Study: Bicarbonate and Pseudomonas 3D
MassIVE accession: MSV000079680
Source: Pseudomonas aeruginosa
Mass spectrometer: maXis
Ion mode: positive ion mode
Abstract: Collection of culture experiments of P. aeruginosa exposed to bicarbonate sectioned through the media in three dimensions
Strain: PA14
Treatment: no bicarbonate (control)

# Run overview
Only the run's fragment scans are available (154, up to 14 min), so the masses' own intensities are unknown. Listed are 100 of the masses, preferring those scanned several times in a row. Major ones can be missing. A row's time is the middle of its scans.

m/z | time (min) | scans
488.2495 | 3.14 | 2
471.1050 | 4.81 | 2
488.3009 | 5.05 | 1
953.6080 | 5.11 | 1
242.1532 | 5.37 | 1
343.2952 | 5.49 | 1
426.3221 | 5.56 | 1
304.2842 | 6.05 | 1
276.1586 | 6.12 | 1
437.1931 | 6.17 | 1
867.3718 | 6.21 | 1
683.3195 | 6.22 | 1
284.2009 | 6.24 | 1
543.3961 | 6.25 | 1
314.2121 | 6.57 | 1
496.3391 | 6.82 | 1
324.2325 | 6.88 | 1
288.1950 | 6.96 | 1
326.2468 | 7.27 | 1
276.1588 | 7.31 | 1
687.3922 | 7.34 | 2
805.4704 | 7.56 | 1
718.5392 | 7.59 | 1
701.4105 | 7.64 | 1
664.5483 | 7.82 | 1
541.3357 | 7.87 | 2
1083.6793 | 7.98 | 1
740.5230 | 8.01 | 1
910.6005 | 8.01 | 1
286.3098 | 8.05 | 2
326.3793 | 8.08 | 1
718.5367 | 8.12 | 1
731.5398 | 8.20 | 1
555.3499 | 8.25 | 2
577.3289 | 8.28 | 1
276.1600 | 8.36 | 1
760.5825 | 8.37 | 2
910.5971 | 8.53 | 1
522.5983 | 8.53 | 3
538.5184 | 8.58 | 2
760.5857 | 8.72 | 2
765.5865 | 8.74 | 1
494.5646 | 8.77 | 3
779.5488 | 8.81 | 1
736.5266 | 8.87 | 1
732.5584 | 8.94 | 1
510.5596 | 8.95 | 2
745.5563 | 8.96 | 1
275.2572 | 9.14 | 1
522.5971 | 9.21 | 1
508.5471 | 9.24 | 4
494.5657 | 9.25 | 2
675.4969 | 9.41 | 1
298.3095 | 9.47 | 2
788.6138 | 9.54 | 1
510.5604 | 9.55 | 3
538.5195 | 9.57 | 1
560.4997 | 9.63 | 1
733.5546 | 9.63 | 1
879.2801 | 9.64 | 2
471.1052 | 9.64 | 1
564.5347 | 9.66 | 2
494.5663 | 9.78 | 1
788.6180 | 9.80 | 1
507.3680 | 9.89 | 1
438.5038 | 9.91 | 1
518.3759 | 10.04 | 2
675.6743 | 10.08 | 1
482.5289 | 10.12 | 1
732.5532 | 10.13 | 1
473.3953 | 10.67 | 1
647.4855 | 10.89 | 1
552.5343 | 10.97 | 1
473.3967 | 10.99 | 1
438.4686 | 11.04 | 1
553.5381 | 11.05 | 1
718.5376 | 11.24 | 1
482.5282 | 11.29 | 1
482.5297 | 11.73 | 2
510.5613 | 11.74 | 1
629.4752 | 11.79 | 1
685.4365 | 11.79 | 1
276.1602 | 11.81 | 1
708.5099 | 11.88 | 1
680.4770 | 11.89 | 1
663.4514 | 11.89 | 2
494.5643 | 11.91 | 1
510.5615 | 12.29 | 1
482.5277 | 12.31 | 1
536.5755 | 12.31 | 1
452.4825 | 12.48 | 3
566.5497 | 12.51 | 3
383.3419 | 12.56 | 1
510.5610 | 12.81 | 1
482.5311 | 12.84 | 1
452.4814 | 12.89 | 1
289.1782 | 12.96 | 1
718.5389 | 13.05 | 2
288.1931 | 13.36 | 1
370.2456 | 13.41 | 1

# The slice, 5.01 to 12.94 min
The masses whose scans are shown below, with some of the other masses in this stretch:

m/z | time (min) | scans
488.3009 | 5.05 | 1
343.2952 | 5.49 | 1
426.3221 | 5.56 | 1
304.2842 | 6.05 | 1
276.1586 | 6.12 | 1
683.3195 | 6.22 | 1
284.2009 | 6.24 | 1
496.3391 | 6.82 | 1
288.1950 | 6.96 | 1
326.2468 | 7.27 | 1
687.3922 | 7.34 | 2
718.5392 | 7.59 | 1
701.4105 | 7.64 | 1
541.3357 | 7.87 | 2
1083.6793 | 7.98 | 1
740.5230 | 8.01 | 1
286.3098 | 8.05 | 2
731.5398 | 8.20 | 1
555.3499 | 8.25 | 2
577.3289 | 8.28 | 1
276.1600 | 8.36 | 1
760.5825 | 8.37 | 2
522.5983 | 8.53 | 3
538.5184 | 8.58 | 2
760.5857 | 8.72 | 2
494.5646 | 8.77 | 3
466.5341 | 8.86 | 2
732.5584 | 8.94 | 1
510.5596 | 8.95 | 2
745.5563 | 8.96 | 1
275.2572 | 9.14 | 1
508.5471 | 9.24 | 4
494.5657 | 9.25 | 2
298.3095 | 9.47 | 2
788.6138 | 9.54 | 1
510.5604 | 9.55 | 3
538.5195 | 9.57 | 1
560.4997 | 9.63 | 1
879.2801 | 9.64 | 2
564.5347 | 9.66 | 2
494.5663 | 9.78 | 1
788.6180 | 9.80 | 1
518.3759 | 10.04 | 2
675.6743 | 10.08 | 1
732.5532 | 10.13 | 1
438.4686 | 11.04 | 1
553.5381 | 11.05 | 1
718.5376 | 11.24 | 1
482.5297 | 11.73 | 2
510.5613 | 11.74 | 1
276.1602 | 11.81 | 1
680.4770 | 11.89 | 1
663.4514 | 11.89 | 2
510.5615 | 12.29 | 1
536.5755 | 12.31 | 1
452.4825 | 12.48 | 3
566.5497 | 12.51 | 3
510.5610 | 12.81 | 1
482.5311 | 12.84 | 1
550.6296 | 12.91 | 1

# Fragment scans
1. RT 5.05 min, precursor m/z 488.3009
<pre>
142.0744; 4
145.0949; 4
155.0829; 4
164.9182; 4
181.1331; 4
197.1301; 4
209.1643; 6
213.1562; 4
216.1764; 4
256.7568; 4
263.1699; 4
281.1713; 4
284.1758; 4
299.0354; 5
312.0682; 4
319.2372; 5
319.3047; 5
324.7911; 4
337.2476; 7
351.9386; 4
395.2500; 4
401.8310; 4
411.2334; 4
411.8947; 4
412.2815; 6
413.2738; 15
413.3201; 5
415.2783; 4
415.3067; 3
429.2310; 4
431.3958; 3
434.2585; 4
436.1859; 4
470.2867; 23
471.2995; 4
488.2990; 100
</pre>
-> The ion is C26H43NNaO6+. This scan alone may not settle the call.

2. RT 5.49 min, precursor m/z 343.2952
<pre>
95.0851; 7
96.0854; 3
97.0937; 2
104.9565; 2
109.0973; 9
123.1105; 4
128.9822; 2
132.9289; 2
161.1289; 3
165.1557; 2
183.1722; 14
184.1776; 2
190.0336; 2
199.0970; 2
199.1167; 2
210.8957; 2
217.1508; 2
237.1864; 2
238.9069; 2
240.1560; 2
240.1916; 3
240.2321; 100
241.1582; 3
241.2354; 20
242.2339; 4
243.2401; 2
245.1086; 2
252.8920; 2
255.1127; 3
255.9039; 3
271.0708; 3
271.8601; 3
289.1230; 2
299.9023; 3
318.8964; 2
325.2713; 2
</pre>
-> The ion is C19H39N2O3+. This scan alone may not settle the call. (p = 0.98).
Assigned peaks: m/z 240.2321 C15H30NO+; m/z 95.0851 C7H11+

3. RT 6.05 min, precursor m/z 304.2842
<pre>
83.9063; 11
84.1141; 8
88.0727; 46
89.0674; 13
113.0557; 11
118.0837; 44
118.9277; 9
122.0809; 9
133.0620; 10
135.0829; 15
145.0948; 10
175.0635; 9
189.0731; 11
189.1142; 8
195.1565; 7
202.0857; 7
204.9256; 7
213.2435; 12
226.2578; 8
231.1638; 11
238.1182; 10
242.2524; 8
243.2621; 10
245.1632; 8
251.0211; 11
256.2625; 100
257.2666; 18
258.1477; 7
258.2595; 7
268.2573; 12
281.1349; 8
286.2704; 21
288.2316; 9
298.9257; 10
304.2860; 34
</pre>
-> Ion formula probably C17H38NO3+. Some main peaks are unassigned, so the spectrum may be mixed.

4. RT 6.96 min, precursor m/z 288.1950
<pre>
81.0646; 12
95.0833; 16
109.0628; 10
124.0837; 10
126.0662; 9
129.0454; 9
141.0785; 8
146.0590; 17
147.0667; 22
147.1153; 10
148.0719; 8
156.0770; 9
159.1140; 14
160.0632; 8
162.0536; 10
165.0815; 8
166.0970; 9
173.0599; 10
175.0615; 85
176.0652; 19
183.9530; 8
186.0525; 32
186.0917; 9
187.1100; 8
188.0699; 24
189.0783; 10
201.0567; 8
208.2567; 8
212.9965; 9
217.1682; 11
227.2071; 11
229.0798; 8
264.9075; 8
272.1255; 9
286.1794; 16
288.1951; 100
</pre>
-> Ion formula probably C18H26NO2+.

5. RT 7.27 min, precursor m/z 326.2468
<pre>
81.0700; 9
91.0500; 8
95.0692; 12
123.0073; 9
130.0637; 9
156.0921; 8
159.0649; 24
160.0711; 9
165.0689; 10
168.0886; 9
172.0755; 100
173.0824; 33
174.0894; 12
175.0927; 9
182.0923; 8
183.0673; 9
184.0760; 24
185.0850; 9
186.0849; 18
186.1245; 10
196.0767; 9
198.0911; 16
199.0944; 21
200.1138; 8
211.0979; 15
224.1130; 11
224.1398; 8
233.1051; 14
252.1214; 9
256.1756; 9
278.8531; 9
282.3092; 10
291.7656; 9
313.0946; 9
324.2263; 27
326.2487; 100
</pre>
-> Ion formula probably C22H32NO+. (p = 0.89). Class: Quinolines and derivatives.
Assigned peaks: m/z 326.2487 C22H32NO+ precursor; m/z 198.0911 C13H12NO+; m/z 184.0760 C12H10NO+; m/z 173.0824 C11H11NO+•; m/z 172.0755 C11H10NO+; m/z 165.0689 C13H9+; m/z 130.0637 C9H8N+; m/z 81.0700 C6H9+
Ranked candidates for C22H31NO [M+H]+: 3-[(E)-dodec-1-enyl]-2-methyl-1H-quinolin-4-one, CCCCCCCCCCC=Cc1c(C)[nH]c2ccccc2c1=O (0.13); 1-ethyl-2-[(E)-undec-1-enyl]quinolin-4-one, CCCCCCCCCC=Cc1cc(=O)c2ccccc2n1CC (0.08); 2-[(Z)-dodec-5-enyl]-1-methylquinolin-4-one, CCCCCCC=CCCCCc1cc(=O)c2ccccc2n1C (0.08); other (0.71)

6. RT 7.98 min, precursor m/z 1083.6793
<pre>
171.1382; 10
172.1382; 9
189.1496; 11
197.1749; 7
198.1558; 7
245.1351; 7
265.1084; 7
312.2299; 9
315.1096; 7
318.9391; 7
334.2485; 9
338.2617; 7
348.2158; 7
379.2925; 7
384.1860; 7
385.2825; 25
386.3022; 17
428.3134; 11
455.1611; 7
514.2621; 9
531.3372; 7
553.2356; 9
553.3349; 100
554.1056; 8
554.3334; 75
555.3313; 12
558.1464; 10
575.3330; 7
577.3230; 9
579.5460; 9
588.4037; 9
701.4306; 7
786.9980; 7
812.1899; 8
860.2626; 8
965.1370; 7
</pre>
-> Ion formula probably C56H100NaO18+. This scan alone may not settle the call. Some main peaks are unassigned, so the spectrum may be mixed.

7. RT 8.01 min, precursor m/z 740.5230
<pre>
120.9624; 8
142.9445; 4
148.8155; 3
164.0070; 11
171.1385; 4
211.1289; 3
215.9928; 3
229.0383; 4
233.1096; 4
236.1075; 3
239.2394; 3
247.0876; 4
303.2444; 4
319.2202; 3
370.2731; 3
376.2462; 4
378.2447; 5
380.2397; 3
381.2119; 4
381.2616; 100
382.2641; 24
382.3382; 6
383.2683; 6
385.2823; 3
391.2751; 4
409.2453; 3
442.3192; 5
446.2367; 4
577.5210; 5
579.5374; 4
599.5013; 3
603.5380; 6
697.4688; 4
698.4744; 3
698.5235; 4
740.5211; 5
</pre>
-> Ion formula probably C41H75NO8P+. This spectrum alone may not be enough to confirm it. (p = 0.65).
Assigned peaks: m/z 740.5211 C41H75NO8P+ precursor; m/z 603.5380 C39H71O4+; m/z 381.2616 C22H37O5+; m/z 378.2447 C25H32NO2+; m/z 171.1385 C10H19O2+

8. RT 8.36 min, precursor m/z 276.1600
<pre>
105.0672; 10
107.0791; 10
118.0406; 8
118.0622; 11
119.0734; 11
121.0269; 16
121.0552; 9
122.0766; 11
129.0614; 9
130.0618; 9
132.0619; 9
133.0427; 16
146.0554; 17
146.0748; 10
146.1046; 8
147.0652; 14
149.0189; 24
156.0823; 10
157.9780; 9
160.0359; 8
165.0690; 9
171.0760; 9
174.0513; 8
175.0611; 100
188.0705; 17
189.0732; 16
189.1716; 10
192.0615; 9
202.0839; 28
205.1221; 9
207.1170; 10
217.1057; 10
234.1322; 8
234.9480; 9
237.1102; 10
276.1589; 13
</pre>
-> Ion C16H22NO3+, likely [M+H]+ of C16H21NO3; structure open. Some main peaks are unassigned, so the spectrum may be mixed.

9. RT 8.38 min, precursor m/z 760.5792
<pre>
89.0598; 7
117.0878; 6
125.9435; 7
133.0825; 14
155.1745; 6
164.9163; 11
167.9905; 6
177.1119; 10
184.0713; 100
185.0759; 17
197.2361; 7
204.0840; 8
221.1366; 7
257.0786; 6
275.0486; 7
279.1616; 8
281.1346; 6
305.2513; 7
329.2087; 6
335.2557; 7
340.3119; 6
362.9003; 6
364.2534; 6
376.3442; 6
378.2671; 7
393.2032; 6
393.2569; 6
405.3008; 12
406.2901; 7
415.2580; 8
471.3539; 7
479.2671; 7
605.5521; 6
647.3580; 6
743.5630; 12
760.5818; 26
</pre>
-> Ion formula probably C42H83NO8P+. (p = 0.90). Class: Glycerophospholipids. This scan alone may not settle the call.
Assigned peaks: m/z 760.5818 C42H83NO8P+ precursor; m/z 743.5630 C42H80O8P+ loss of NH3; m/z 605.5521 C39H73O4+; m/z 415.2580 C22H40O5P+; m/z 405.3008 C25H41O4+; m/z 376.3442 C21H46NO4+; m/z 335.2557 C21H35O3+

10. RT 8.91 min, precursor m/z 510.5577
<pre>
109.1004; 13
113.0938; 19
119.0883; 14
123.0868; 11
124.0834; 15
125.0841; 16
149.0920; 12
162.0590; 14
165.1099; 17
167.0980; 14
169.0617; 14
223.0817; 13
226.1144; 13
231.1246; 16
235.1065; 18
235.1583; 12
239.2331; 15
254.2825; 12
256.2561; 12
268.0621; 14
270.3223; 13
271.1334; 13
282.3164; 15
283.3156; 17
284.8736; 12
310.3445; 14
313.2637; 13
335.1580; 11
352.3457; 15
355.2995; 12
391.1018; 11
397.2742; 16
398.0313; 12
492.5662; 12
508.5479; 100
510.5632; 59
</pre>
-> Ion formula probably C34H72NO+. This scan alone may not settle the call. Some main peaks are unassigned, so the spectrum may be mixed.

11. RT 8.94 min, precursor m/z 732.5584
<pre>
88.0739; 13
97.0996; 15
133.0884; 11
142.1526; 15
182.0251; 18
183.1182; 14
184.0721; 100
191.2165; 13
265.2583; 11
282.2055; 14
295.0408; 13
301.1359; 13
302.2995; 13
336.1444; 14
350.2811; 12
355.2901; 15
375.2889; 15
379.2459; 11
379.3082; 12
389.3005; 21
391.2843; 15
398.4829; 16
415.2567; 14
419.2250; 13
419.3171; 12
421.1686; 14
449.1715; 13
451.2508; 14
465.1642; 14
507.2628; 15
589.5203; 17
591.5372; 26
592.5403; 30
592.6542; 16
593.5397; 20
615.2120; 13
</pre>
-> Ion formula probably C40H79NO8P+. This scan alone may not settle the call. (p = 0.80).
Assigned peaks: m/z 592.5403 C34H75NO4P+; m/z 591.5372 C38H71O4+; m/z 589.5203 C38H69O4+; m/z 391.2843 C24H39O4+; m/z 379.3082 C23H41NO3+•; m/z 379.2459 C22H35O5+; m/z 375.2889 C24H39O3+; m/z 282.2055 C16H28NO3+; m/z 184.0721 C5H15NO4P+

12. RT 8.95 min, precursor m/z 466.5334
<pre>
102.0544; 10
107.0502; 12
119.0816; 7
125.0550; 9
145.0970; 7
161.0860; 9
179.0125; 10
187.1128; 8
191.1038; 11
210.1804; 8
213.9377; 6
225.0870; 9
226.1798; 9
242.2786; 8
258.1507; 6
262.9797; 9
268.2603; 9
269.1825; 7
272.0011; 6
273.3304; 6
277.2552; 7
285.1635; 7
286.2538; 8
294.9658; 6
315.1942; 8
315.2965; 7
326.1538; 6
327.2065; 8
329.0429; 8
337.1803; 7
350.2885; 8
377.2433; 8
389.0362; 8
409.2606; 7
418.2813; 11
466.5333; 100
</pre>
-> Ion formula probably C32H68N+. This scan alone may not settle the call.

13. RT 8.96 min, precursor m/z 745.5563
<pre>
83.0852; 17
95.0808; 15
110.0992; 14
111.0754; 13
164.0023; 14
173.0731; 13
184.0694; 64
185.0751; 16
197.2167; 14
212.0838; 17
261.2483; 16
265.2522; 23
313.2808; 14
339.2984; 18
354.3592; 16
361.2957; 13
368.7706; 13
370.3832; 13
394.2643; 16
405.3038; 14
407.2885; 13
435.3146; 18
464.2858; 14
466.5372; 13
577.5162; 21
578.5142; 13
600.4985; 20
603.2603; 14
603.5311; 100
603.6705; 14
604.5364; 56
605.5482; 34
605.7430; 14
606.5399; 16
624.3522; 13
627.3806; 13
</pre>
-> Precursor loses C2H8NO4P to 604.5364. Fragments with one fitting formula: 83.0852 C6H11+. No confident formula. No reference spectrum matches.

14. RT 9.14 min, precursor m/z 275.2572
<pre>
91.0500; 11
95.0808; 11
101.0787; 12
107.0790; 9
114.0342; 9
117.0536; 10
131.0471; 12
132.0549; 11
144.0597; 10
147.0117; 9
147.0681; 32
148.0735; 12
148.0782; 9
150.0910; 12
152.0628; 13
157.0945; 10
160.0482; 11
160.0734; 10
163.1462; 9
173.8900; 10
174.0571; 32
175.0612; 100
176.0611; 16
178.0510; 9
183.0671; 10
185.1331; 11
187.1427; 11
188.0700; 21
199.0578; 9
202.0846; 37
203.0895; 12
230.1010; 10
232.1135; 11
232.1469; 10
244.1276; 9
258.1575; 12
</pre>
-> No confident formula. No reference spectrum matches.

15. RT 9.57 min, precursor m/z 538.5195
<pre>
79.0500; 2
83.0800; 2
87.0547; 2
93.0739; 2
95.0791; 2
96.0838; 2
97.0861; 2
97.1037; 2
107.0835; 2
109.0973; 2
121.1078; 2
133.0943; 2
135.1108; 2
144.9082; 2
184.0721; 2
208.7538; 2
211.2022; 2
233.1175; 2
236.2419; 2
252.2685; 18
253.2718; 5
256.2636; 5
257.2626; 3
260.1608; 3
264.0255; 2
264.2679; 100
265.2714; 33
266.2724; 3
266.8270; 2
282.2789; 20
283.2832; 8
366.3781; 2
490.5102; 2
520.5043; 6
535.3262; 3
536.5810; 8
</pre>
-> [M+H]+ of Cer 18:1;O2/16:0, C34H67NO3 (rule-based lipid annotation).
Assigned peaks: m/z 520.5043 C34H66NO2+ loss of H2O; m/z 282.2789 C18H36NO+; m/z 264.2679 C18H34N+; m/z 256.2636 C16H34NO+; m/z 252.2685 C17H34N+

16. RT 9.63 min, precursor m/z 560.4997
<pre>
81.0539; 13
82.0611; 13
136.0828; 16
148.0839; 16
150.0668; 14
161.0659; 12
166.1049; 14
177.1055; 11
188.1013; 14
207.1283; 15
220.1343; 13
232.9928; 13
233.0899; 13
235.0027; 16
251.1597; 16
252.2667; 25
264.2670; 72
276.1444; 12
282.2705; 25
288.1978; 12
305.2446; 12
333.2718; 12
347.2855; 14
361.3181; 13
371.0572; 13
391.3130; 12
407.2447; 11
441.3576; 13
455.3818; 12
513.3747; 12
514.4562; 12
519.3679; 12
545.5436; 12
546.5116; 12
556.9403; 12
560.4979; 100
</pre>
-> Appears at about the same time as scan 15, and the two masses fit one molecule, C34H67NO3, as [M+H]+ there and [M+Na]+ here. The ion is then C34H67NNaO3+.

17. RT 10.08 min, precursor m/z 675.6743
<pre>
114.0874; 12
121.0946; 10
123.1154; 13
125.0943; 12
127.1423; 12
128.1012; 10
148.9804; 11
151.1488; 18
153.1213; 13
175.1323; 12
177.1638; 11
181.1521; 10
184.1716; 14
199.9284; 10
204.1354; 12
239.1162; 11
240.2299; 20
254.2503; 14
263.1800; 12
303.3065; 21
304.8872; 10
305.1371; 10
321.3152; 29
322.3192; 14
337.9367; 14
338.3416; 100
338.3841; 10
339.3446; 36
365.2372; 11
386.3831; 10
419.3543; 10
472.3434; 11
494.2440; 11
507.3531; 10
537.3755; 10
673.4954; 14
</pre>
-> The ion is C44H87N2O2+. This scan alone may not settle the call. Some main peaks are unassigned, so the spectrum may be mixed.

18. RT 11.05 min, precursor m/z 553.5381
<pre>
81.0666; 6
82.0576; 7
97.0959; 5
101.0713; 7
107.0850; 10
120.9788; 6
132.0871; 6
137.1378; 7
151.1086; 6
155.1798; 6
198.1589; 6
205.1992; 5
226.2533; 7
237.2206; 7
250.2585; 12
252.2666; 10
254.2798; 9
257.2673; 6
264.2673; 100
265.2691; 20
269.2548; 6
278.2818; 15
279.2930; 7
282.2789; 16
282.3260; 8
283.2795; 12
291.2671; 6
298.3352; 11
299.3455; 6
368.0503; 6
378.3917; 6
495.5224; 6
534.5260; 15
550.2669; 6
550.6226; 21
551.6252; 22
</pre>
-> Ion formula probably C35H70NO3+. The selected precursor is its M+1 isotope peak. (p = 0.65)

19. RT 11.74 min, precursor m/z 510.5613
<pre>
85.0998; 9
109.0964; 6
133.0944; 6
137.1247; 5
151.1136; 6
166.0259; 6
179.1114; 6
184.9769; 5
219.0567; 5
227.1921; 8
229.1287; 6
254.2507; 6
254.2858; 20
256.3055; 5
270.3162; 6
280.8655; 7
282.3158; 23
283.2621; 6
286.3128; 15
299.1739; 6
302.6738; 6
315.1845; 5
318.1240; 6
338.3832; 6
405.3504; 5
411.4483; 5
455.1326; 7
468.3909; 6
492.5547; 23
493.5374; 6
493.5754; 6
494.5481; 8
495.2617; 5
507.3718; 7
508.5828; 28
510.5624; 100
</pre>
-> Ion formula probably C34H72NO+.

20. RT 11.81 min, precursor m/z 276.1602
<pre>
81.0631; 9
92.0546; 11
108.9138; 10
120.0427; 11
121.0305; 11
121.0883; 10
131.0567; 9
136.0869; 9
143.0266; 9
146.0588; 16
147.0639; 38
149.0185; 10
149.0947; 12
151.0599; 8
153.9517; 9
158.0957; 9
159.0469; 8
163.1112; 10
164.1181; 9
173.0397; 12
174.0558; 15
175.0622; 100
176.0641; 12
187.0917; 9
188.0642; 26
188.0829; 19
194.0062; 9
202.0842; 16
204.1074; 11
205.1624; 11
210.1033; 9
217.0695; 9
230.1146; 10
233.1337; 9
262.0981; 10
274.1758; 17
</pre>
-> Ion formula probably C16H22NO3+. Some main peaks are unassigned, so the spectrum may be mixed.

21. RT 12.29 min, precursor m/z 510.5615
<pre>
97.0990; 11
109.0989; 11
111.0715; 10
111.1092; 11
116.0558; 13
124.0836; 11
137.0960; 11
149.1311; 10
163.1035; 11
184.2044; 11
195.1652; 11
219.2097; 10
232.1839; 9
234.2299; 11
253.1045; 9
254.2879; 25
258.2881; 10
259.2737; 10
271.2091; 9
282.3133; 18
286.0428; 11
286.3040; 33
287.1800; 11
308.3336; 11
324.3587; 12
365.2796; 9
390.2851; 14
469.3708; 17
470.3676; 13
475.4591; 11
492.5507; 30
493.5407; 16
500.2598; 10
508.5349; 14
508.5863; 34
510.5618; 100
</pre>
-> Ion formula probably C34H72NO+. Some main peaks are unassigned, so the spectrum may be mixed.

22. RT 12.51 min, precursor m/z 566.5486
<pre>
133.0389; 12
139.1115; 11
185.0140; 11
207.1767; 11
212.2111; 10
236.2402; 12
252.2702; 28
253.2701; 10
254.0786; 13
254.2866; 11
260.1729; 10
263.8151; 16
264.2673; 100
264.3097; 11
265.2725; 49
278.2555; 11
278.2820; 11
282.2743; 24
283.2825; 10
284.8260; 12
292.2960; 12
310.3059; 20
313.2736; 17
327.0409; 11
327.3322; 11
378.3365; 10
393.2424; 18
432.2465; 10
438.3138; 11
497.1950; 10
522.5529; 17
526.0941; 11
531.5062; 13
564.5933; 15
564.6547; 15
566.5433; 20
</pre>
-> Probably Cer 36:1;O2, C36H71NO3, as [M+H]+. Some main peaks are unassigned, so the spectrum may be mixed.

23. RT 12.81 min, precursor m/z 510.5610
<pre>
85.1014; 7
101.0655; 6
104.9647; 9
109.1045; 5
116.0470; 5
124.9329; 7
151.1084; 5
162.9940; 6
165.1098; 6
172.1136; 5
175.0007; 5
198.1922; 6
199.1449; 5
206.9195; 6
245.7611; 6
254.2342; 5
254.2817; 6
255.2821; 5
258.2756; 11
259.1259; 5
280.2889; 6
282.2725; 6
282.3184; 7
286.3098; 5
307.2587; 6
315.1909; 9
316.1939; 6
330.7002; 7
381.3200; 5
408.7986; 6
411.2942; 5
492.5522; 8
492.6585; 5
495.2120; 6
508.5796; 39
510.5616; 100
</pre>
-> Ion formula probably C34H72NO+. This scan alone may not settle the call.

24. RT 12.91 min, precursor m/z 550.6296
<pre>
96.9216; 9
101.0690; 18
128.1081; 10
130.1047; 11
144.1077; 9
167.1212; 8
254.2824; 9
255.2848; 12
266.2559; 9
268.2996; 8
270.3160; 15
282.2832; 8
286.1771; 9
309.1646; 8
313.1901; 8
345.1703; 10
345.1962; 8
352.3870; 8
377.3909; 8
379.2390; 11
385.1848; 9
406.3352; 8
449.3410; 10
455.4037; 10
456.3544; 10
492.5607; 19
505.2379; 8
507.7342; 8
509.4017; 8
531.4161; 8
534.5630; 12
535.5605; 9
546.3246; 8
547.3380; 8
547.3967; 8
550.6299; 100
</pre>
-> Ion formula probably C38H80N+.

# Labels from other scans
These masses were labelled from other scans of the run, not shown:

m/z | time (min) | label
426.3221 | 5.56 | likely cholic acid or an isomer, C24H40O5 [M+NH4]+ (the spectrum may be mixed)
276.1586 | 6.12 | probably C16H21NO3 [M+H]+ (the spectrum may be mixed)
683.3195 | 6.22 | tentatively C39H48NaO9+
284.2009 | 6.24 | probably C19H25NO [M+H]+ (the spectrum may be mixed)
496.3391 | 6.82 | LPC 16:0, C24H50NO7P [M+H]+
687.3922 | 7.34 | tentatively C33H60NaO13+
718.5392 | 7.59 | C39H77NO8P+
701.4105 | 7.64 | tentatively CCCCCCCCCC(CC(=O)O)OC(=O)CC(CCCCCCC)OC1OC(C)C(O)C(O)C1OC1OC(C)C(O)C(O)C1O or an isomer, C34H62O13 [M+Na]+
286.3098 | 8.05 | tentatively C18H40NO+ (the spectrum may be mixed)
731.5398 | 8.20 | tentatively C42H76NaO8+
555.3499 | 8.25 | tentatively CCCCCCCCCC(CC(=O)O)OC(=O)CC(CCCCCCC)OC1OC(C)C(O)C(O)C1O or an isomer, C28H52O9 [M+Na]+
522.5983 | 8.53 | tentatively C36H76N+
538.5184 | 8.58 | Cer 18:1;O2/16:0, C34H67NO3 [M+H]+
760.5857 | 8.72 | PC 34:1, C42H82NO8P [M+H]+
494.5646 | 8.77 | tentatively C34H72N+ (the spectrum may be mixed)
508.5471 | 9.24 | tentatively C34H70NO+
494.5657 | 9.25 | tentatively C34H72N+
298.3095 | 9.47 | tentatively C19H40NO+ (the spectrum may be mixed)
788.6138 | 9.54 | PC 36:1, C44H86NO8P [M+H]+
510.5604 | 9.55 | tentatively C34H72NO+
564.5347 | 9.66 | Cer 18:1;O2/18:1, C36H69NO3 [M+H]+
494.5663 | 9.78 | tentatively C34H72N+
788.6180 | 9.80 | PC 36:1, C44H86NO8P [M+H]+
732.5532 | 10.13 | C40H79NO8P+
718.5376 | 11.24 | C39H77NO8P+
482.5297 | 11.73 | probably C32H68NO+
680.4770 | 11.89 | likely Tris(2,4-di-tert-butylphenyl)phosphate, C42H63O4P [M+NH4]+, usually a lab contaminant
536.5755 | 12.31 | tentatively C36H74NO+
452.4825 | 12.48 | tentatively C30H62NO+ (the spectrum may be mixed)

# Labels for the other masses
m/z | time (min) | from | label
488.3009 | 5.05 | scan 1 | probably C26H43NNaO6+
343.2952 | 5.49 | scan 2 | probably C19H39N2O3+
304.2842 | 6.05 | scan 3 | tentatively C17H38NO3+ (the spectrum may be mixed)
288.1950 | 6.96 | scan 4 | tentatively C18H26NO2+
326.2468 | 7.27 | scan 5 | tentatively C22H32NO+
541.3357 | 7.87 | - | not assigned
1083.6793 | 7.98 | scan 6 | tentatively C56H100NaO18+ (the spectrum may be mixed)
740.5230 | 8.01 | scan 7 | tentatively C41H75NO8P+
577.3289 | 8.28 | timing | probably [M+2Na-H]+ of the molecule that gives 555.3499 (C28H52O9)
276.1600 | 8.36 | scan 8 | probably C16H21NO3 [M+H]+ (the spectrum may be mixed)
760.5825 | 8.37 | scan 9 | tentatively C42H83NO8P+
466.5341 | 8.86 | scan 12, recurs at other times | tentatively C32H68N+ (perhaps background, or a peak's tail)
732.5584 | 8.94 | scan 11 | tentatively C40H79NO8P+
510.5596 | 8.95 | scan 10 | tentatively C34H72NO+ (the spectrum may be mixed)
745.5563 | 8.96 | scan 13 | not assigned
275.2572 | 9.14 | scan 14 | not assigned
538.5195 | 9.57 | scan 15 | Cer 18:1;O2/16:0, C34H67NO3 [M+H]+
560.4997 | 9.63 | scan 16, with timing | probably [M+Na]+ of the molecule that gives 538.5195 (Cer 18:1;O2/16:0)
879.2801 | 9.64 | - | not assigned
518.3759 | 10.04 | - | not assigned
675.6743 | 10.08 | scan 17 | probably C44H87N2O2+ (the spectrum may be mixed)
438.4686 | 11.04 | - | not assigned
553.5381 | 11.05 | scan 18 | perhaps an isotope peak of C35H70NO3+
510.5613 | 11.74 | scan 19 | tentatively C34H72NO+
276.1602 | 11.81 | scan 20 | tentatively C16H22NO3+ (the spectrum may be mixed)
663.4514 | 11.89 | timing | probably [M+H]+ of the molecule that gives 680.4770 (likely Tris(2,4-di-tert-butylphenyl)phosphate), usually a lab contaminant
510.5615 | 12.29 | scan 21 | tentatively C34H72NO+ (the spectrum may be mixed)
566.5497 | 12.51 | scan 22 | likely Cer 36:1;O2, C36H71NO3 [M+H]+ (the spectrum may be mixed)
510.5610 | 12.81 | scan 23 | tentatively C34H72NO+
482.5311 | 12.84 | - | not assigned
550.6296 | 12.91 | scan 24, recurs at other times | tentatively C38H80N+ (perhaps background, or a peak's tail)

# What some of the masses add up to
- At 8.25 min, 2 masses probably come from one molecule, tentatively CCCCCCCCCC(CC(=O)O)OC(=O)CC(CCCCCCC)OC1OC(C)C(O)C(O)C1O or an isomer (C28H52O9): 555.3499 [M+Na]+ and 577.3289 [M+2Na-H]+.
- At 9.57 min, 2 masses probably come from one molecule, Cer 18:1;O2/16:0 (C34H67NO3): 538.5195 [M+H]+ and 560.4997 [M+Na]+.
- At 11.89 min, 2 masses probably come from one molecule, likely Tris(2,4-di-tert-butylphenyl)phosphate (C42H63O4P), usually a lab contaminant: 680.4770 [M+NH4]+ and 663.4514 [M+H]+.